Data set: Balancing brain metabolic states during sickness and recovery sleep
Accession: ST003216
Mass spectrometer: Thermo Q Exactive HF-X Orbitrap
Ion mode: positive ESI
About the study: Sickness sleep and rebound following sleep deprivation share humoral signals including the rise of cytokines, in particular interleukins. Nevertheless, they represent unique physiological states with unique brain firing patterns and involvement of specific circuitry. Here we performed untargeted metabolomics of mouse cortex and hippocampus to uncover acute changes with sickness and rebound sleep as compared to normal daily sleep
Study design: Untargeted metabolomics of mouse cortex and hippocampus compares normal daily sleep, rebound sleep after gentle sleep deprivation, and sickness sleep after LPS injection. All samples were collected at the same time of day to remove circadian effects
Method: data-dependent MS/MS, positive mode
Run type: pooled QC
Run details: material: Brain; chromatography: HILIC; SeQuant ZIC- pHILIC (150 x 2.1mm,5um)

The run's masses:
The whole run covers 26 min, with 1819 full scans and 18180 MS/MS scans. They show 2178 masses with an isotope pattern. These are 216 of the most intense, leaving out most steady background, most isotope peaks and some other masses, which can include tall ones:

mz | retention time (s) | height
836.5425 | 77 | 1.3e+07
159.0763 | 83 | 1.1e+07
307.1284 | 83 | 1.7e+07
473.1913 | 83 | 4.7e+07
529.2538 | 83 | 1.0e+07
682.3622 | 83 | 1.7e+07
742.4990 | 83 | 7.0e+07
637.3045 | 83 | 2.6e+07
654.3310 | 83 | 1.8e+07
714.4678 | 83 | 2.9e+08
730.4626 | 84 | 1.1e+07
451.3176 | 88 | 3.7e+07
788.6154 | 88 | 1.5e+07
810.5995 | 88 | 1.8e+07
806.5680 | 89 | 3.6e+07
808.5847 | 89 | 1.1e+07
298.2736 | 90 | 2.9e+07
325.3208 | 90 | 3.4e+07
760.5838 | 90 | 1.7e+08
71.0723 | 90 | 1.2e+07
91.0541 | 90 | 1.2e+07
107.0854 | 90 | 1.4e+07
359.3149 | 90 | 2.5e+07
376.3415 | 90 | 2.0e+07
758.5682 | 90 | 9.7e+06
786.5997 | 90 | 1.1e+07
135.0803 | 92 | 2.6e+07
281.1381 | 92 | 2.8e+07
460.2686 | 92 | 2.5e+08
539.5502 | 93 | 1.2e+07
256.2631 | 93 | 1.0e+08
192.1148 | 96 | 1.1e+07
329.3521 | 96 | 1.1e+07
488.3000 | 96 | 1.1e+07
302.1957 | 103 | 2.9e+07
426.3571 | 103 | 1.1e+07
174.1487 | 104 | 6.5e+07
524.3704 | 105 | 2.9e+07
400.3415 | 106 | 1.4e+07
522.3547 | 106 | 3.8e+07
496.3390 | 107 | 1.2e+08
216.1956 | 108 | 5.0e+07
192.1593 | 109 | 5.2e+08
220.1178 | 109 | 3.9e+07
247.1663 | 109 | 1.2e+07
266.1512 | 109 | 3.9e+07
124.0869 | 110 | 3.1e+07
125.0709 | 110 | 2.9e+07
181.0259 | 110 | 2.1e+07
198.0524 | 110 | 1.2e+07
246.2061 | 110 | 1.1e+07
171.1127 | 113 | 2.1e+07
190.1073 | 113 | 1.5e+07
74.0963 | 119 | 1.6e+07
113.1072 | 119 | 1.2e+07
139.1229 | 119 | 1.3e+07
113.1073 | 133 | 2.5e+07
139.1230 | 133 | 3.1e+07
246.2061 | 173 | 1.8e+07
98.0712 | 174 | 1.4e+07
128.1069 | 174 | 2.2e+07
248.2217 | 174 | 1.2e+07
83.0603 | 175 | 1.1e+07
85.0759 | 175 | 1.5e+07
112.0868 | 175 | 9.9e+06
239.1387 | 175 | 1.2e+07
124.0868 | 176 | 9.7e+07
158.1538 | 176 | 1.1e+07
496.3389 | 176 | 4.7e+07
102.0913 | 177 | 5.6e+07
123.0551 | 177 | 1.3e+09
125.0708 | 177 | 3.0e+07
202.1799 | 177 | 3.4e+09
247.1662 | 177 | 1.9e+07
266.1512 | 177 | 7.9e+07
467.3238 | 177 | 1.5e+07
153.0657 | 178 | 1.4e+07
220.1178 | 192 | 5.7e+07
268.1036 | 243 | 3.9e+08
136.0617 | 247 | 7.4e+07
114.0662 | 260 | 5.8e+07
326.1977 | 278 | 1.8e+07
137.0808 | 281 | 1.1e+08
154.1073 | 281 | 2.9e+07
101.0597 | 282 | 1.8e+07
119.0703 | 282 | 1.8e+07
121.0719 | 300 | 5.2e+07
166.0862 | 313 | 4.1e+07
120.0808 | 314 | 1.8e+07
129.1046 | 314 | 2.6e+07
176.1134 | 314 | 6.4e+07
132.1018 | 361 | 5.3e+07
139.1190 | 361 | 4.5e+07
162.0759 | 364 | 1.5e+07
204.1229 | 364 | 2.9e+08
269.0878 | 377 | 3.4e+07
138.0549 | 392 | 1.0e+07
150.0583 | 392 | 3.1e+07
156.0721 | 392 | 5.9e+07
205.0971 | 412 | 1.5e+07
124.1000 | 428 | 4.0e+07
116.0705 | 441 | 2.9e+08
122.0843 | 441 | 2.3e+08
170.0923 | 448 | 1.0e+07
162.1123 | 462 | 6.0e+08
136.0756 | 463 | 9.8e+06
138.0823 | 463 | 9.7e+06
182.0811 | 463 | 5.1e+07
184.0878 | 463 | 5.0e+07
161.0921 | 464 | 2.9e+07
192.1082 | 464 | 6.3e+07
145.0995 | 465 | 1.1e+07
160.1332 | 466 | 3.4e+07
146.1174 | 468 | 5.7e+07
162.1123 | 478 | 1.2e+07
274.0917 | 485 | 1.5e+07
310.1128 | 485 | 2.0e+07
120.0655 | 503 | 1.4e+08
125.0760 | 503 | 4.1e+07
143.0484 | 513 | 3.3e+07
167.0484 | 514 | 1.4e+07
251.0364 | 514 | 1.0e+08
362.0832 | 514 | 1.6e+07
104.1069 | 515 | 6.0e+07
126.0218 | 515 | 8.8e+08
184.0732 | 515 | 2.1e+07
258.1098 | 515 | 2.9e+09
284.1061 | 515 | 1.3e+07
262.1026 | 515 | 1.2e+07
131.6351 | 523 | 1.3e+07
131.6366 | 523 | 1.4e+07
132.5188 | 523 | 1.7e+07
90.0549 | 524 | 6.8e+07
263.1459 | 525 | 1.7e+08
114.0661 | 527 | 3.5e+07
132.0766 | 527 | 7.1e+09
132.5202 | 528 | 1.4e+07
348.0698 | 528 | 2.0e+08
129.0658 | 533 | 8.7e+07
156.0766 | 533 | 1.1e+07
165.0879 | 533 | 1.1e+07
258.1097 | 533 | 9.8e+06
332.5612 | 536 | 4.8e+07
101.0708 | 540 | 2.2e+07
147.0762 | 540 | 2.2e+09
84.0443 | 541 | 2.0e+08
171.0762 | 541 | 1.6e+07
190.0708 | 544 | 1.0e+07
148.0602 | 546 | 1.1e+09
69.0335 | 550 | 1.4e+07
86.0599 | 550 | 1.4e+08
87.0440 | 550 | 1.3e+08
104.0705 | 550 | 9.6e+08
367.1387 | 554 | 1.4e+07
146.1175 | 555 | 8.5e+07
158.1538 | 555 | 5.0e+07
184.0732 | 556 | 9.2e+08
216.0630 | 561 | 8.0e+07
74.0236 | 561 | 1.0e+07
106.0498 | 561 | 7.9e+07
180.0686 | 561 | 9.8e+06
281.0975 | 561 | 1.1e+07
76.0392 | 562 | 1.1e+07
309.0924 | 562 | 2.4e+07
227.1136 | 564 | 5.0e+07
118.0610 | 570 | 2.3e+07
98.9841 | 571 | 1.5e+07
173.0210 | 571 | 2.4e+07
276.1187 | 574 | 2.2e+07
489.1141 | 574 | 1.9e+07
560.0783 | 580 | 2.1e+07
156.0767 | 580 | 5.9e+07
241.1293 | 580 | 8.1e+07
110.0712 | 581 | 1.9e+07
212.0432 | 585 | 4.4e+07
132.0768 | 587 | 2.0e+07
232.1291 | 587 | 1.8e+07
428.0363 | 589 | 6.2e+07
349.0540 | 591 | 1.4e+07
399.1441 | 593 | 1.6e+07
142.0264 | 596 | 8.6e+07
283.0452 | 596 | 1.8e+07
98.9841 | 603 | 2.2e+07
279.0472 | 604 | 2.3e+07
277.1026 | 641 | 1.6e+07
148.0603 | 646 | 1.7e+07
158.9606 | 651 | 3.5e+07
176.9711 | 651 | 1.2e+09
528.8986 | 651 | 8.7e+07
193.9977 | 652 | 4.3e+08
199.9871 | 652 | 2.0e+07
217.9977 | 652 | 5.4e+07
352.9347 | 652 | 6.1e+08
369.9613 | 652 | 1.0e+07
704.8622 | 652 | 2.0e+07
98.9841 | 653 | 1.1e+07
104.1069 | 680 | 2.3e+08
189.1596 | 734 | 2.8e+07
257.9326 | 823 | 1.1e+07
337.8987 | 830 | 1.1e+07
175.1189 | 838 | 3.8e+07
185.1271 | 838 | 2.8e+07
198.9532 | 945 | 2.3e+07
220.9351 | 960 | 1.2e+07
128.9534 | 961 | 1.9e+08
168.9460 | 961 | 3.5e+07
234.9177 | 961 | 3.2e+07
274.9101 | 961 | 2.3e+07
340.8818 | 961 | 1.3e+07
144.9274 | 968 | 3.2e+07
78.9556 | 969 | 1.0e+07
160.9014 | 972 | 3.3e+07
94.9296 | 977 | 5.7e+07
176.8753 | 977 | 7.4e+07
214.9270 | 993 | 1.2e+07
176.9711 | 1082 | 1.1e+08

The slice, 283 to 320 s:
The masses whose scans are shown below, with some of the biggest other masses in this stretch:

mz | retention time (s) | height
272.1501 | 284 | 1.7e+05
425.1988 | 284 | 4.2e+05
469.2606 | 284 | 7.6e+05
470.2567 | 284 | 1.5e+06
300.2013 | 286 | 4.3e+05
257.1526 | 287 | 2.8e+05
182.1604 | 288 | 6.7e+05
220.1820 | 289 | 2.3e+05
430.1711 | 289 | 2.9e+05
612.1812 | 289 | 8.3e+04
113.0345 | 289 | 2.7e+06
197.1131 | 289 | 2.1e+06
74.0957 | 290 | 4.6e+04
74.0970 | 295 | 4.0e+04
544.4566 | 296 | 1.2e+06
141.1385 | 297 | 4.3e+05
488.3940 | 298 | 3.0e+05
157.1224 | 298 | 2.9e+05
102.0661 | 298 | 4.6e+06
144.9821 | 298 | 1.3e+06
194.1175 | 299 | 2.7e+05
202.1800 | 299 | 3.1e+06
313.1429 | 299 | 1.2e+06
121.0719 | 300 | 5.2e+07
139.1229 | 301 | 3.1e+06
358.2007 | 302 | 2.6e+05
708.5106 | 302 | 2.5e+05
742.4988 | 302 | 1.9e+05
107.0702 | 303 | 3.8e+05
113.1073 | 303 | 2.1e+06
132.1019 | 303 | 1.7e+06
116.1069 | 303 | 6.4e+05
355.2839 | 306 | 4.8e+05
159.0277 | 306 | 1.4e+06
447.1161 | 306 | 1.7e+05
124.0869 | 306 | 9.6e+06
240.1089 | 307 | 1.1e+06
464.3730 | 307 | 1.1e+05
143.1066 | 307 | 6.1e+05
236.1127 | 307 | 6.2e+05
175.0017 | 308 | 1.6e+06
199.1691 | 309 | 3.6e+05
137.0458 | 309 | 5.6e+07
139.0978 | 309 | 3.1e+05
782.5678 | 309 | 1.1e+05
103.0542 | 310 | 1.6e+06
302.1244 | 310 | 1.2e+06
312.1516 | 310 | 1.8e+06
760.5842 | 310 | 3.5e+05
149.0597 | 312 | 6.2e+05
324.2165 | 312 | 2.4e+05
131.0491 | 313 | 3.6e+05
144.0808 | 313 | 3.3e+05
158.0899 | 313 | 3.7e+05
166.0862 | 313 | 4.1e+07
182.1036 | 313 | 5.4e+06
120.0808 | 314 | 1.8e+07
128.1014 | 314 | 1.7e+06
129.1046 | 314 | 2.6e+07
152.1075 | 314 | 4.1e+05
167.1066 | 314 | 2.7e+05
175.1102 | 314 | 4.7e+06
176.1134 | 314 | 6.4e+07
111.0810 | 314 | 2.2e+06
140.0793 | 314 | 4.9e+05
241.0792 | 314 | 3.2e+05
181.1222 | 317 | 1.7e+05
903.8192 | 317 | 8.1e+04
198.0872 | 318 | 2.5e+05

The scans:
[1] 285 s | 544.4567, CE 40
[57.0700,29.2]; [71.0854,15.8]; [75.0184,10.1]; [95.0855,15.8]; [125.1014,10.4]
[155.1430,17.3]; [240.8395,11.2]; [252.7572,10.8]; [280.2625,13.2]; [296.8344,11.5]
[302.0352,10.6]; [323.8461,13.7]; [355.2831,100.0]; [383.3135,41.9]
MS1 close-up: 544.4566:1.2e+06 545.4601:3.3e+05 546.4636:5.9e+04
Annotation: C31H62NO6+; most likely C31H58O6 as [M+NH4]+. No structure assigned. (p = 0.95).
Fragment ions:
57.0700 C4H9+
71.0854 C5H11+
95.0855 C7H11+
155.1430 C10H19O+
280.2625 C18H34NO+
355.2831 C21H39O4+

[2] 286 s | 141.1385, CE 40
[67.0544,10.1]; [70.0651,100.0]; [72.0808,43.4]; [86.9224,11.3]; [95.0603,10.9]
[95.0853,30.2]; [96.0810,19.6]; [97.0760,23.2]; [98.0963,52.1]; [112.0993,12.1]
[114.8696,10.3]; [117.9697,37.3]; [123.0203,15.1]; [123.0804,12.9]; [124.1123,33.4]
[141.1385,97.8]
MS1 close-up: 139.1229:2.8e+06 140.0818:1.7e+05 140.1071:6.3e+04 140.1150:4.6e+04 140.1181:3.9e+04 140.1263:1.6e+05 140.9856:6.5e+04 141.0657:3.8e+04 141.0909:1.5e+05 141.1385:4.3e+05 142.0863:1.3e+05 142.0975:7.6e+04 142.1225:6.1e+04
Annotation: C8H17N2+; most likely C8H16N2 as [M+H]+. No structure assigned. (p = 0.82).
Fragment ions:
67.0544 C5H7+ (C3H10N2 lost)
70.0651 C4H8N+ (C4H9N lost)
72.0808 C4H10N+ (C4H7N lost)
95.0853 C7H11+ (CH6N2 lost)
96.0810 C6H10N+ (C2H7N lost)
97.0760 C5H9N2+ (C3H8 lost)
98.0963 C6H12N+ (C2H5N lost)
124.1123 C8H14N+ (NH3 lost)
141.1385 precursor

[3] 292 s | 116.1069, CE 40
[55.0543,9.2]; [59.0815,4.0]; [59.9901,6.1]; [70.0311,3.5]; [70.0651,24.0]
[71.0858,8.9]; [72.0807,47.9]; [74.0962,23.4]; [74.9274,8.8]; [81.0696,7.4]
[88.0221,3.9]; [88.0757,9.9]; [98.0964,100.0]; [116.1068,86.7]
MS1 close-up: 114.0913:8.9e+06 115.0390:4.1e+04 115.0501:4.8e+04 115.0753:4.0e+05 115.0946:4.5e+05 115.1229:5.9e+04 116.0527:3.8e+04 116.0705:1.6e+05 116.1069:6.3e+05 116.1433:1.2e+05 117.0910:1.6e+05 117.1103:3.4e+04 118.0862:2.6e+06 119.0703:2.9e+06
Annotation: Ion formula C6H14NO+; adduct and structure open. (p = 1.00).
Fragment ions:
55.0543 C4H7+ (C2H7NO lost)
70.0651 C4H8N+ (C2H6O lost)
71.0858 C5H11+ (CH3NO lost)
72.0807 C4H10N+ (C2H4O lost)
74.0962 C4H12N+ (C2H2O lost)
81.0696 C6H9+ (H2O + NH3 lost)
88.0757 C4H10NO+ (C2H4 lost)
98.0964 C6H12N+ (H2O lost)
116.1068 precursor

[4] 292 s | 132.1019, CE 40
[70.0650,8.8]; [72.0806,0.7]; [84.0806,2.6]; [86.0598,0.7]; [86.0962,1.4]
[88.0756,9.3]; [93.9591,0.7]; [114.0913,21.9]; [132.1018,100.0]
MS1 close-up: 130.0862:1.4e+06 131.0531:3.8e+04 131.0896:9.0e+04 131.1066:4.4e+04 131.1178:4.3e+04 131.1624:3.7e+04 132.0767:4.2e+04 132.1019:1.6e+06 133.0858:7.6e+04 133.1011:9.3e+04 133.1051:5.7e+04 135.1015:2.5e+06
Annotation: [M+H]+ of C6H13NO2. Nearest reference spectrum 4-(2-Hydroxyethyl)morpholine, OCCN1CCOCC1; the fit is partial, so an isomer is as likely.
Fragment ions:
70.0650 C4H8N+ (C2H6O2 lost)
84.0806 C5H10N+ (CH4O2 lost)
86.0962 C5H12N+ (CH2O2 lost)
88.0756 C4H10NO+ (C2H4O lost)
114.0913 C6H12NO+ (H2O lost)
132.1018 precursor

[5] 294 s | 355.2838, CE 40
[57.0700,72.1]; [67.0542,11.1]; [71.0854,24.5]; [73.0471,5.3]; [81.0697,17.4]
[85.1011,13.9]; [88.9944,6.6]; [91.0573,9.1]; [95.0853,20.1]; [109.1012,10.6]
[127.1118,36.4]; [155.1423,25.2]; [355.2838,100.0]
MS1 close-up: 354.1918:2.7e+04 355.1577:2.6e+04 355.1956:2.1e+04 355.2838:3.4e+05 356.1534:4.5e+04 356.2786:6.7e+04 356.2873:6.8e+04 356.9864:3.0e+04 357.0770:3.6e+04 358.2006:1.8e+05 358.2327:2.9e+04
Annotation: Ion formula C21H39O4+; adduct and structure open. Possibly formed in the source. (p = 0.98).
Fragment ions:
57.0700 C4H9+
67.0542 C5H7+
71.0854 C5H11+
81.0697 C6H9+
85.1011 C6H13+
95.0853 C7H11+
109.1012 C8H13+
127.1118 C8H15O+
155.1423 C10H19O+
355.2838 precursor

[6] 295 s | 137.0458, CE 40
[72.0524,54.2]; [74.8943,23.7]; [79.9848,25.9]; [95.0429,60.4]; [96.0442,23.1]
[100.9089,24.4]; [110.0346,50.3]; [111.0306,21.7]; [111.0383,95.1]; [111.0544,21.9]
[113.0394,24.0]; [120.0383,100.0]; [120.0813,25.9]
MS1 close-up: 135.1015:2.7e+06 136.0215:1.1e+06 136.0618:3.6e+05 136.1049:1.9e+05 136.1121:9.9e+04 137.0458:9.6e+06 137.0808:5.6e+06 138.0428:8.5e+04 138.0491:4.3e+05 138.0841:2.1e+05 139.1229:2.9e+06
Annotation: C5H5N4O+; most likely C5H4N4O as [M+H]+. No structure assigned. Some main peaks are unassigned, so the spectrum may be mixed.

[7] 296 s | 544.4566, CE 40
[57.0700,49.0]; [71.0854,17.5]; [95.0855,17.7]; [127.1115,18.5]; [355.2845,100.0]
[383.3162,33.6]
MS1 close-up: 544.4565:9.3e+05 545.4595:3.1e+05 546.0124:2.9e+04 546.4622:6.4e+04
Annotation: C31H62NO6+; most likely C31H58O6 as [M+NH4]+. No structure assigned. (p = 1.00). Class: Glycerolipids.
Fragment ions:
57.0700 C4H9+
71.0854 C5H11+
95.0855 C7H11+
127.1115 C8H15O+
355.2845 C21H39O4+
383.3162 C23H43O4+

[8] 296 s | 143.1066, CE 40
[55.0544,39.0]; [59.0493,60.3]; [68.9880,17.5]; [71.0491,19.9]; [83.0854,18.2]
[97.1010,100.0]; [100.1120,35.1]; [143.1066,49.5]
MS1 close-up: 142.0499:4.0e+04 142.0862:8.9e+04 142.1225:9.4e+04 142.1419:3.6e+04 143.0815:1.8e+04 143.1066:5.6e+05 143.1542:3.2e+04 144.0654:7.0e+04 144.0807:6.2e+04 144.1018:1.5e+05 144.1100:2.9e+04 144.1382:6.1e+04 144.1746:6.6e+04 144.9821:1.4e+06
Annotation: C8H15O2+; most likely C8H14O2 as [M+H]+. No structure assigned. (p = 0.71).
Fragment ions:
55.0544 C4H7+ (C4H8O2 lost)
59.0493 C3H7O+ (C5H8O lost)
71.0491 C4H7O+ (C4H8O lost)
83.0854 C6H11+ (C2H4O2 lost)
97.1010 C7H13+ (CH2O2 lost)
143.1066 precursor

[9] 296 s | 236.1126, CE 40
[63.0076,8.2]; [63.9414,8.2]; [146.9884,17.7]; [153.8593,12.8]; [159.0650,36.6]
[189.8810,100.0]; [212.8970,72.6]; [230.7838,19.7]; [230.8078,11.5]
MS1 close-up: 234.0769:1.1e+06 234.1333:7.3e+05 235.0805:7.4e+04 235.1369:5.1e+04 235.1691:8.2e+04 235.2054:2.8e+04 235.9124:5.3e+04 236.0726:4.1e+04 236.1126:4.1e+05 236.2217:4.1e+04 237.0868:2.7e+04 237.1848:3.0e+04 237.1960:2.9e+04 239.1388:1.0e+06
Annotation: Ion formula C9H18NO6+; adduct and structure open. Some main peaks are unassigned, so the spectrum may be mixed.

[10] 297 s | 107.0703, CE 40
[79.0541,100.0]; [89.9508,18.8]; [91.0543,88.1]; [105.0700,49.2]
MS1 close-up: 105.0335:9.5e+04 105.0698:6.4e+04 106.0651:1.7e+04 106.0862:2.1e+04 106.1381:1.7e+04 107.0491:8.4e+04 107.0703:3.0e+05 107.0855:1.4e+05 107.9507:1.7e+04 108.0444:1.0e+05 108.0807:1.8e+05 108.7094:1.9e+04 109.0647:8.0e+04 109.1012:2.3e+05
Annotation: C4H11O3+; most likely C4H10O3 as [M+H]+. No structure assigned. Some main peaks are unassigned, so the spectrum may be mixed.

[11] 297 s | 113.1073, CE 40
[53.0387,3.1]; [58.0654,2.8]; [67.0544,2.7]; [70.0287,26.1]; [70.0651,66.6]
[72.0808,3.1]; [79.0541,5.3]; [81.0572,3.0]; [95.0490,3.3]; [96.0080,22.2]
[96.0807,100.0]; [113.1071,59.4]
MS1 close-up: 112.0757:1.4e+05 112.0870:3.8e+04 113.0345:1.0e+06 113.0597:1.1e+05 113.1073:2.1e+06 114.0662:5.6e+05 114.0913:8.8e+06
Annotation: Ion formula C6H13N2+; adduct and structure open. (p = 1.00).
Fragment ions:
70.0651 C4H8N+ (C2H5N lost)
96.0807 C6H10N+ (NH3 lost)
113.1071 precursor

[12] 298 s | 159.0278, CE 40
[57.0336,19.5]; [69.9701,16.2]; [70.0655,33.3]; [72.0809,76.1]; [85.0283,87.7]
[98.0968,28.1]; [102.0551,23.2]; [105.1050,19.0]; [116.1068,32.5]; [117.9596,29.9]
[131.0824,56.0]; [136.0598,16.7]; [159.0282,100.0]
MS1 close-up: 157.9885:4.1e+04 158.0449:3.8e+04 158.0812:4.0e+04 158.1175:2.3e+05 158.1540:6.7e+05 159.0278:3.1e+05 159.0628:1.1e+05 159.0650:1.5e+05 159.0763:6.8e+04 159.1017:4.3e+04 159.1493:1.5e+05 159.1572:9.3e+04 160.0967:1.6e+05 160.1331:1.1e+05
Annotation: Comes out with scan 6, and the two masses fit one molecule, C5H4N4O, as [M+H]+ there and [M+Na]+ here. That would make the ion C5H4N4NaO+.

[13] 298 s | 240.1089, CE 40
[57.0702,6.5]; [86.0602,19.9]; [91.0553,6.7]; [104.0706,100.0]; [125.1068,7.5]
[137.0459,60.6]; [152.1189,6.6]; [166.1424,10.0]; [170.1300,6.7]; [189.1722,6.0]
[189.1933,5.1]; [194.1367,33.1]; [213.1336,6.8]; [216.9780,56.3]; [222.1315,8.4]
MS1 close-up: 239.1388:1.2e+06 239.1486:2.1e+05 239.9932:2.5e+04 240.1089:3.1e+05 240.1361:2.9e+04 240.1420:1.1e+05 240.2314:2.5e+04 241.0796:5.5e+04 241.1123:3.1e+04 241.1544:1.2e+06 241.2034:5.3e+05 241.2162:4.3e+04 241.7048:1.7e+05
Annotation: Best ion formula, uncertain: C9H14N5O3+. This spectrum alone may not be enough to confirm it. (p = 0.82).
Fragment ions:
57.0702 C4H9+
86.0602 C4H8NO+
104.0706 C4H10NO2+
125.1068 C7H13N2+
137.0459 C5H5N4O+
152.1189 C8H14N3+ (CN2O3 lost)

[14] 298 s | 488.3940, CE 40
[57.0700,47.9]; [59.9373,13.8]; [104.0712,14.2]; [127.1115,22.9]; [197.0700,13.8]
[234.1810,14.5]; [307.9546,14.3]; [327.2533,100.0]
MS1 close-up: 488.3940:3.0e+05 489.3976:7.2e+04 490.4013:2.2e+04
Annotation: Best ion formula, uncertain: C27H54NO6+.
Fragment ions:
57.0700 C4H9+
127.1115 C8H15O+
327.2533 C19H35O4+

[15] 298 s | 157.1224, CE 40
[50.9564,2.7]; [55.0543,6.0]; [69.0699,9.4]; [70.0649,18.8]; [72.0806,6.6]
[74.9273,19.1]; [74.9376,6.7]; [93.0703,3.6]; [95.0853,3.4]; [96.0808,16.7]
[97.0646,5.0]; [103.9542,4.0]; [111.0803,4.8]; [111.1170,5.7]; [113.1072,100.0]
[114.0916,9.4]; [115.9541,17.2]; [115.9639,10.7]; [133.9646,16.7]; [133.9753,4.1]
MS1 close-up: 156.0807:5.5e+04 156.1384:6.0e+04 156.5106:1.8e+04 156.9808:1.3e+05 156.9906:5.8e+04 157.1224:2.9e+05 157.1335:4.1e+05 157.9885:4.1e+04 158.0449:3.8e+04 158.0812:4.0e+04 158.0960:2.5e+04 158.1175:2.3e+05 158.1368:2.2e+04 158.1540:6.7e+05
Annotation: Low-mass fragments fit 114.0916 C6H12NO+, 113.1072 C6H13N2+, 111.1170 C8H15+, 97.0646 C6H9O+, 96.0808 C6H10N+, 69.0699 C5H9+, 55.0543 C4H7+. Formula: undetermined. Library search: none. The spectrum may be mixed.

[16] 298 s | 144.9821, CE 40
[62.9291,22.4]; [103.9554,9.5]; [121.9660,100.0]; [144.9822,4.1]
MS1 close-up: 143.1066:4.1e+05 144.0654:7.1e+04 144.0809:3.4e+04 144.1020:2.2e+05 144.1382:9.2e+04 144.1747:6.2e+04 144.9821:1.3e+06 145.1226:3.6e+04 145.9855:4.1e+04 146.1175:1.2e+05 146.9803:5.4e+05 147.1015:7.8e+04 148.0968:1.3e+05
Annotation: Reads as inorganic or metal-containing ion. (p = 0.80)

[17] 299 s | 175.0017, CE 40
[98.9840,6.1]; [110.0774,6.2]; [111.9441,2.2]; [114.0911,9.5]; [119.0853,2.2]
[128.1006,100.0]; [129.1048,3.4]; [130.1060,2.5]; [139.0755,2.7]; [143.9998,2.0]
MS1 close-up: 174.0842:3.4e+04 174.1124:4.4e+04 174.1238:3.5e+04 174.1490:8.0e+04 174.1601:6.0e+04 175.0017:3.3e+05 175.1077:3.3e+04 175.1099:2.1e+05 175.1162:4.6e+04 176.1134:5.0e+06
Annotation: Appears at about the same time as scan 6, and the two masses fit one molecule, C5H4N4O, as [M+H]+ there and [M+K]+ here. That would make the ion C5H4KN4O+.

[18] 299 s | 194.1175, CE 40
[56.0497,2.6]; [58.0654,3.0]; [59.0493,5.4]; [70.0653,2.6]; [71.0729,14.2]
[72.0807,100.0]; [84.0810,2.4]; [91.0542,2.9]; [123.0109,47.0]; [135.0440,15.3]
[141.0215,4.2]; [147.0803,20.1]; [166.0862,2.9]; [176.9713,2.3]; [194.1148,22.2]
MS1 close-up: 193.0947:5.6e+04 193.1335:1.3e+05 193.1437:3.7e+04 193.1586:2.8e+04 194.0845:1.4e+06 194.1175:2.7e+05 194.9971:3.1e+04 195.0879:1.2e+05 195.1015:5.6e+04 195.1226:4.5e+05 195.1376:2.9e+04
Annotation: Low-mass fragments fit 72.0807 C4H10N+, 59.0493 C3H7O+. Formula: undetermined. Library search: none. The spectrum may be mixed.

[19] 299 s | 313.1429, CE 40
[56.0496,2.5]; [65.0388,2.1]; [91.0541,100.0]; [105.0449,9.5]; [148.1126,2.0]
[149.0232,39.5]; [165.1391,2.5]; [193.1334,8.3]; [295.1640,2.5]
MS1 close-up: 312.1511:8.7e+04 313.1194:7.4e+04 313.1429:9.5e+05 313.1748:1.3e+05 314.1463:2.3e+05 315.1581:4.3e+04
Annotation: Low-mass fragments fit 105.0449 C6H5N2+, 91.0541 C7H7+. Often a marker: 91.0541 (benzyl or tropylium); isomers are possible. Formula: undetermined. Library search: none.

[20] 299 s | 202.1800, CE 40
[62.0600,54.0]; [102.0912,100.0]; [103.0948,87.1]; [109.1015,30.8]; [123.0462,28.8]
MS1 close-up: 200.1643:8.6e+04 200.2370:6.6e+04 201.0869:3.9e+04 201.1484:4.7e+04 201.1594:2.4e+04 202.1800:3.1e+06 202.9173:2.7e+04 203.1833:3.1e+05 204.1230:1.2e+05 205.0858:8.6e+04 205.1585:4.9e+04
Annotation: Likely 4-Hydroxy-1-(2-hydroxyethyl)-2,2,6,6-tetramethylpiperidine, CC1(C)CC(O)CC(C)(C)N1CCO (C11H23NO2, [M+H]+). (p = 0.81).
Fragment ions:
62.0600 C2H8NO+
102.0912 C5H12NO+
109.1015 C8H13+
Chance of each structure for C11H23NO2 [M+H]+:
4-Hydroxy-1-(2-hydroxyethyl)-2,2,6,6-tetramethylpiperidine, CC1(C)CC(O)CC(C)(C)N1CCO (0.81)
1-(methoxymethyl)-2,2,6,6-tetramethylpiperidin-4-ol, COCN1C(C)(C)CC(O)CC1(C)C (0.03)
something else (0.16)

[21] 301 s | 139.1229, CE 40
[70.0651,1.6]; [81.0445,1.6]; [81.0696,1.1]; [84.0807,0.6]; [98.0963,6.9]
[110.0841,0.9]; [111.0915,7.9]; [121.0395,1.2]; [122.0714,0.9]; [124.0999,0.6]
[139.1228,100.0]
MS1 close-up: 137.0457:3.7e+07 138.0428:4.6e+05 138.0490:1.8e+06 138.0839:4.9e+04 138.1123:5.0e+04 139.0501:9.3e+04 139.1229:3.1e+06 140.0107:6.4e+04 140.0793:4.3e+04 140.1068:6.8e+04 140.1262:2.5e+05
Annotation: Ion formula C8H15N2+; adduct and structure open. (p = 1.00).
Fragment ions:
70.0651 C4H8N+ (C4H7N lost)
81.0445 C4H5N2+ (C4H10 lost)
81.0696 C6H9+ (C2H6N2 lost)
84.0807 C5H10N+ (C3H5N lost)
98.0963 C6H12N+ (C2H3N lost)
111.0915 C6H11N2+ (C2H4 lost)
139.1228 precursor

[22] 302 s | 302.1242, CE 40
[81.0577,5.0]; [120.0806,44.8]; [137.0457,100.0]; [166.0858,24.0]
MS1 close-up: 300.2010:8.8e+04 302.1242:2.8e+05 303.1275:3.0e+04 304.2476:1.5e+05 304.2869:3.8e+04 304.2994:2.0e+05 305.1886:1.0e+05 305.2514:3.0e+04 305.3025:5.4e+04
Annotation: Best ion formula, uncertain: C14H16N5O3+. (p = 0.76).
Fragment ions:
120.0806 C8H10N+
137.0457 C5H5N4O+
166.0858 C9H12NO2+

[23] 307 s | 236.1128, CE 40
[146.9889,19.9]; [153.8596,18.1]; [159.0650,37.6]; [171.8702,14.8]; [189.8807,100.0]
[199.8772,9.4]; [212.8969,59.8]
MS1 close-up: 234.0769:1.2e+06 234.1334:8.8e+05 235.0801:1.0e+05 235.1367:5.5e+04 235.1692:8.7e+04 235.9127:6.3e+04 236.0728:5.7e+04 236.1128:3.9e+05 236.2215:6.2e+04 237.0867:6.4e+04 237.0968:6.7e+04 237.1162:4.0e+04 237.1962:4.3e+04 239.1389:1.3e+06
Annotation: Ion formula C9H18NO6+; adduct and structure open. Some main peaks are unassigned, so the spectrum may be mixed.

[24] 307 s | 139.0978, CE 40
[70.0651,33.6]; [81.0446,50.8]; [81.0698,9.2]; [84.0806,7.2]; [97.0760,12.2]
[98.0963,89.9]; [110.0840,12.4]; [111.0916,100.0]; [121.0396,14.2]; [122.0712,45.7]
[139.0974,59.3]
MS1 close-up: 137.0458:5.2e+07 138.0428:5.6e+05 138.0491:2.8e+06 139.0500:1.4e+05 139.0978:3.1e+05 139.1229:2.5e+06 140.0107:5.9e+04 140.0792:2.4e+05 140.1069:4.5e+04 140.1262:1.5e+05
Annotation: Ion formula C6H11N4+; adduct and structure open. The spectrum may be mixed.

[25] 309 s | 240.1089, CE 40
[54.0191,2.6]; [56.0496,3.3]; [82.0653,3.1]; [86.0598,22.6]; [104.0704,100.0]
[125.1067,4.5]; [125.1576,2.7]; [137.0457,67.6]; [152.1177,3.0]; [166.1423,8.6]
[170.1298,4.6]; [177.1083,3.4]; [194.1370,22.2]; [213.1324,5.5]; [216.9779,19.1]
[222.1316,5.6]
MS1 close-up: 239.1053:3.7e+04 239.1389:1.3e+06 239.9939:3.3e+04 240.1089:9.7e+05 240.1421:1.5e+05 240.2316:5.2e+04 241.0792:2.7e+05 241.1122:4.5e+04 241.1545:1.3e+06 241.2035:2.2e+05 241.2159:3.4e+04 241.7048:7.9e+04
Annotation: C9H14N5O3+; most likely C9H13N5O3 as [M+H]+. No structure assigned. (p = 0.94). Class: Imidazopyrimidines.
Fragment ions:
86.0598 C4H8NO+
104.0704 C4H10NO2+
125.1067 C7H13N2+
137.0457 C5H5N4O+

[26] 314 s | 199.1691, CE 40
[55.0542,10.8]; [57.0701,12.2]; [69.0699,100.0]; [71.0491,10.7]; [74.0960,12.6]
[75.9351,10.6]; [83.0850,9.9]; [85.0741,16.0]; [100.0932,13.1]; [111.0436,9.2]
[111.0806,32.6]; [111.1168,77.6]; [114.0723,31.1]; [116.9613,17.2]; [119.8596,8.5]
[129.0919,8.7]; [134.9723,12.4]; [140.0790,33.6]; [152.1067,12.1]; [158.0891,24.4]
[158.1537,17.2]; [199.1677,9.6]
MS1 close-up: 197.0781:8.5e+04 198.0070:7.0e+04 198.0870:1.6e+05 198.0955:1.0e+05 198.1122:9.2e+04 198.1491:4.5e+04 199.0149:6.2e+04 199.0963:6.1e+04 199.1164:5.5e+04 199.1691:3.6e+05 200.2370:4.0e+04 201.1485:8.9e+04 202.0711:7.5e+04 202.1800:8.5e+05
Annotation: Ion formula C12H23O2+; adduct and structure open. (p = 0.96).
Fragment ions:
55.0542 C4H7+
57.0701 C4H9+
69.0699 C5H9+
71.0491 C4H7O+
83.0850 C6H11+
111.0806 C7H11O+ (C5H12O lost)
111.1168 C8H15+ (C4H8O2 lost)
199.1677 precursor

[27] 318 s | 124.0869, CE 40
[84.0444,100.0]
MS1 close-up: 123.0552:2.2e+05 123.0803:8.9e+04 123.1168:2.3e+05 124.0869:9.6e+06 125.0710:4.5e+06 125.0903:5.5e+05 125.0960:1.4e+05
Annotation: Best ion formula, uncertain: C6H10N3+. A better scan would help confirm this. Some main peaks are unassigned, so the spectrum may be mixed.

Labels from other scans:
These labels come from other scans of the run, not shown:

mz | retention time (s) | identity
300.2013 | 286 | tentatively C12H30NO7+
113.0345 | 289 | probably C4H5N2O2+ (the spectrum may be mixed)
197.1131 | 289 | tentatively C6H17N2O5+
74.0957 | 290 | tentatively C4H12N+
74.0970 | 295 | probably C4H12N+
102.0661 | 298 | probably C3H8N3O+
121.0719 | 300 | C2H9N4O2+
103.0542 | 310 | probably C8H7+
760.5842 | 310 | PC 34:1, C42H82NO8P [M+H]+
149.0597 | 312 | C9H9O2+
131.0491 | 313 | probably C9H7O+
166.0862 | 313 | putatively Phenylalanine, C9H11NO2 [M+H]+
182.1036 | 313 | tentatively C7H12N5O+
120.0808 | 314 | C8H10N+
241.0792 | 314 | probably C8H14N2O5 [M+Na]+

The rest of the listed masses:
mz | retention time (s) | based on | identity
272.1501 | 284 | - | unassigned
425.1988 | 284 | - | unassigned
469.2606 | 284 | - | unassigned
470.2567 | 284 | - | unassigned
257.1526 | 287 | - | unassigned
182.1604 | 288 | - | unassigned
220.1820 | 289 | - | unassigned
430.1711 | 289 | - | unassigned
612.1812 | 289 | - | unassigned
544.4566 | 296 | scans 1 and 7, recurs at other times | probably C31H58O6 [M+NH4]+ (perhaps background, or a peak's tail)
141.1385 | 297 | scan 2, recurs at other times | probably C8H16N2 [M+H]+ (perhaps background, or a peak's tail)
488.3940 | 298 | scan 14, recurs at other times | tentatively C27H54NO6+ (perhaps background, or a peak's tail)
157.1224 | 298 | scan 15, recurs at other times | unassigned (perhaps background, or a peak's tail)
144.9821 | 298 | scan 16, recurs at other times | probably an inorganic or metal-containing ion (perhaps background, or a peak's tail)
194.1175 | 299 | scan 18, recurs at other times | unassigned (perhaps background, or a peak's tail)
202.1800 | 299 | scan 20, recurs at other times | likely 4-Hydroxy-1-(2-hydroxyethyl)-2,2,6,6-tetramethylpiperidine, C11H23NO2 [M+H]+, usually a lab contaminant (perhaps background, or a peak's tail)
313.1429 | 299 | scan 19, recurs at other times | unassigned (perhaps background, or a peak's tail)
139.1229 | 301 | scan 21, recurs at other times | C8H15N2+ (perhaps background, or a peak's tail)
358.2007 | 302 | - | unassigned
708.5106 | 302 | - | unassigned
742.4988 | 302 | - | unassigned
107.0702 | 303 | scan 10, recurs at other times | probably C4H10O3 [M+H]+ (the spectrum may be mixed) (perhaps background, or a peak's tail)
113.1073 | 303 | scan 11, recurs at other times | C6H13N2+ (perhaps background, or a peak's tail)
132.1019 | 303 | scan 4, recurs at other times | tentatively 4-(2-Hydroxyethyl)morpholine or an isomer, C6H13NO2 [M+H]+, usually a lab contaminant (perhaps background, or a peak's tail)
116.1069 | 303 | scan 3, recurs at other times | C6H14NO+ (perhaps background, or a peak's tail)
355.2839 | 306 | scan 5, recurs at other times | C21H39O4+ (perhaps background, or a peak's tail)
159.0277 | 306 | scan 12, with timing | probably [M+Na]+ of the molecule that gives 137.0458 (C5H4N4O)
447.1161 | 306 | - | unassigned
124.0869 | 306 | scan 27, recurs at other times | tentatively C6H10N3+ (the spectrum may be mixed) (perhaps background, or a peak's tail)
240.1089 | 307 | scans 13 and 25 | probably C9H13N5O3 [M+H]+
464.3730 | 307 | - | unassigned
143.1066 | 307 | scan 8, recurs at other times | probably C8H14O2 [M+H]+ (perhaps background, or a peak's tail)
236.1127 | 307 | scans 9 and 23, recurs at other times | probably C9H18NO6+ (the spectrum may be mixed) (perhaps background, or a peak's tail)
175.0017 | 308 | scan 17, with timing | probably [M+K]+ of the molecule that gives 137.0458 (C5H4N4O)
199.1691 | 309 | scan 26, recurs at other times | C12H23O2+ (perhaps background, or a peak's tail)
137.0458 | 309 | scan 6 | probably C5H4N4O [M+H]+ (the spectrum may be mixed)
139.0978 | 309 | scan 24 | probably C6H11N4+ (the spectrum may be mixed)
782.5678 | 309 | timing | probably [M+Na]+ of the molecule that gives 760.5842 (PC 34:1)
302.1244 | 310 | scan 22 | tentatively C14H16N5O3+
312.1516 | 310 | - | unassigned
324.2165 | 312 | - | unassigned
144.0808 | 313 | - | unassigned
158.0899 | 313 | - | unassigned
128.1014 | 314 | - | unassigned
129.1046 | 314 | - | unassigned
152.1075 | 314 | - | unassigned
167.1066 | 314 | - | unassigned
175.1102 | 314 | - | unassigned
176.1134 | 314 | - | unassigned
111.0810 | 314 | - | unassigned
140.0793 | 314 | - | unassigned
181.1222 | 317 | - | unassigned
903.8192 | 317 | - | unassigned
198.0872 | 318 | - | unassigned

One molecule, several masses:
- At 309 s, 3 masses probably come from one molecule, C5H4N4O: 137.0458 [M+H]+, 159.0277 [M+Na]+ and 175.0017 [M+K]+.
- At 310 s, 2 masses probably come from one molecule, PC 34:1 (C42H82NO8P): 760.5842 [M+H]+ and 782.5678 [M+Na]+.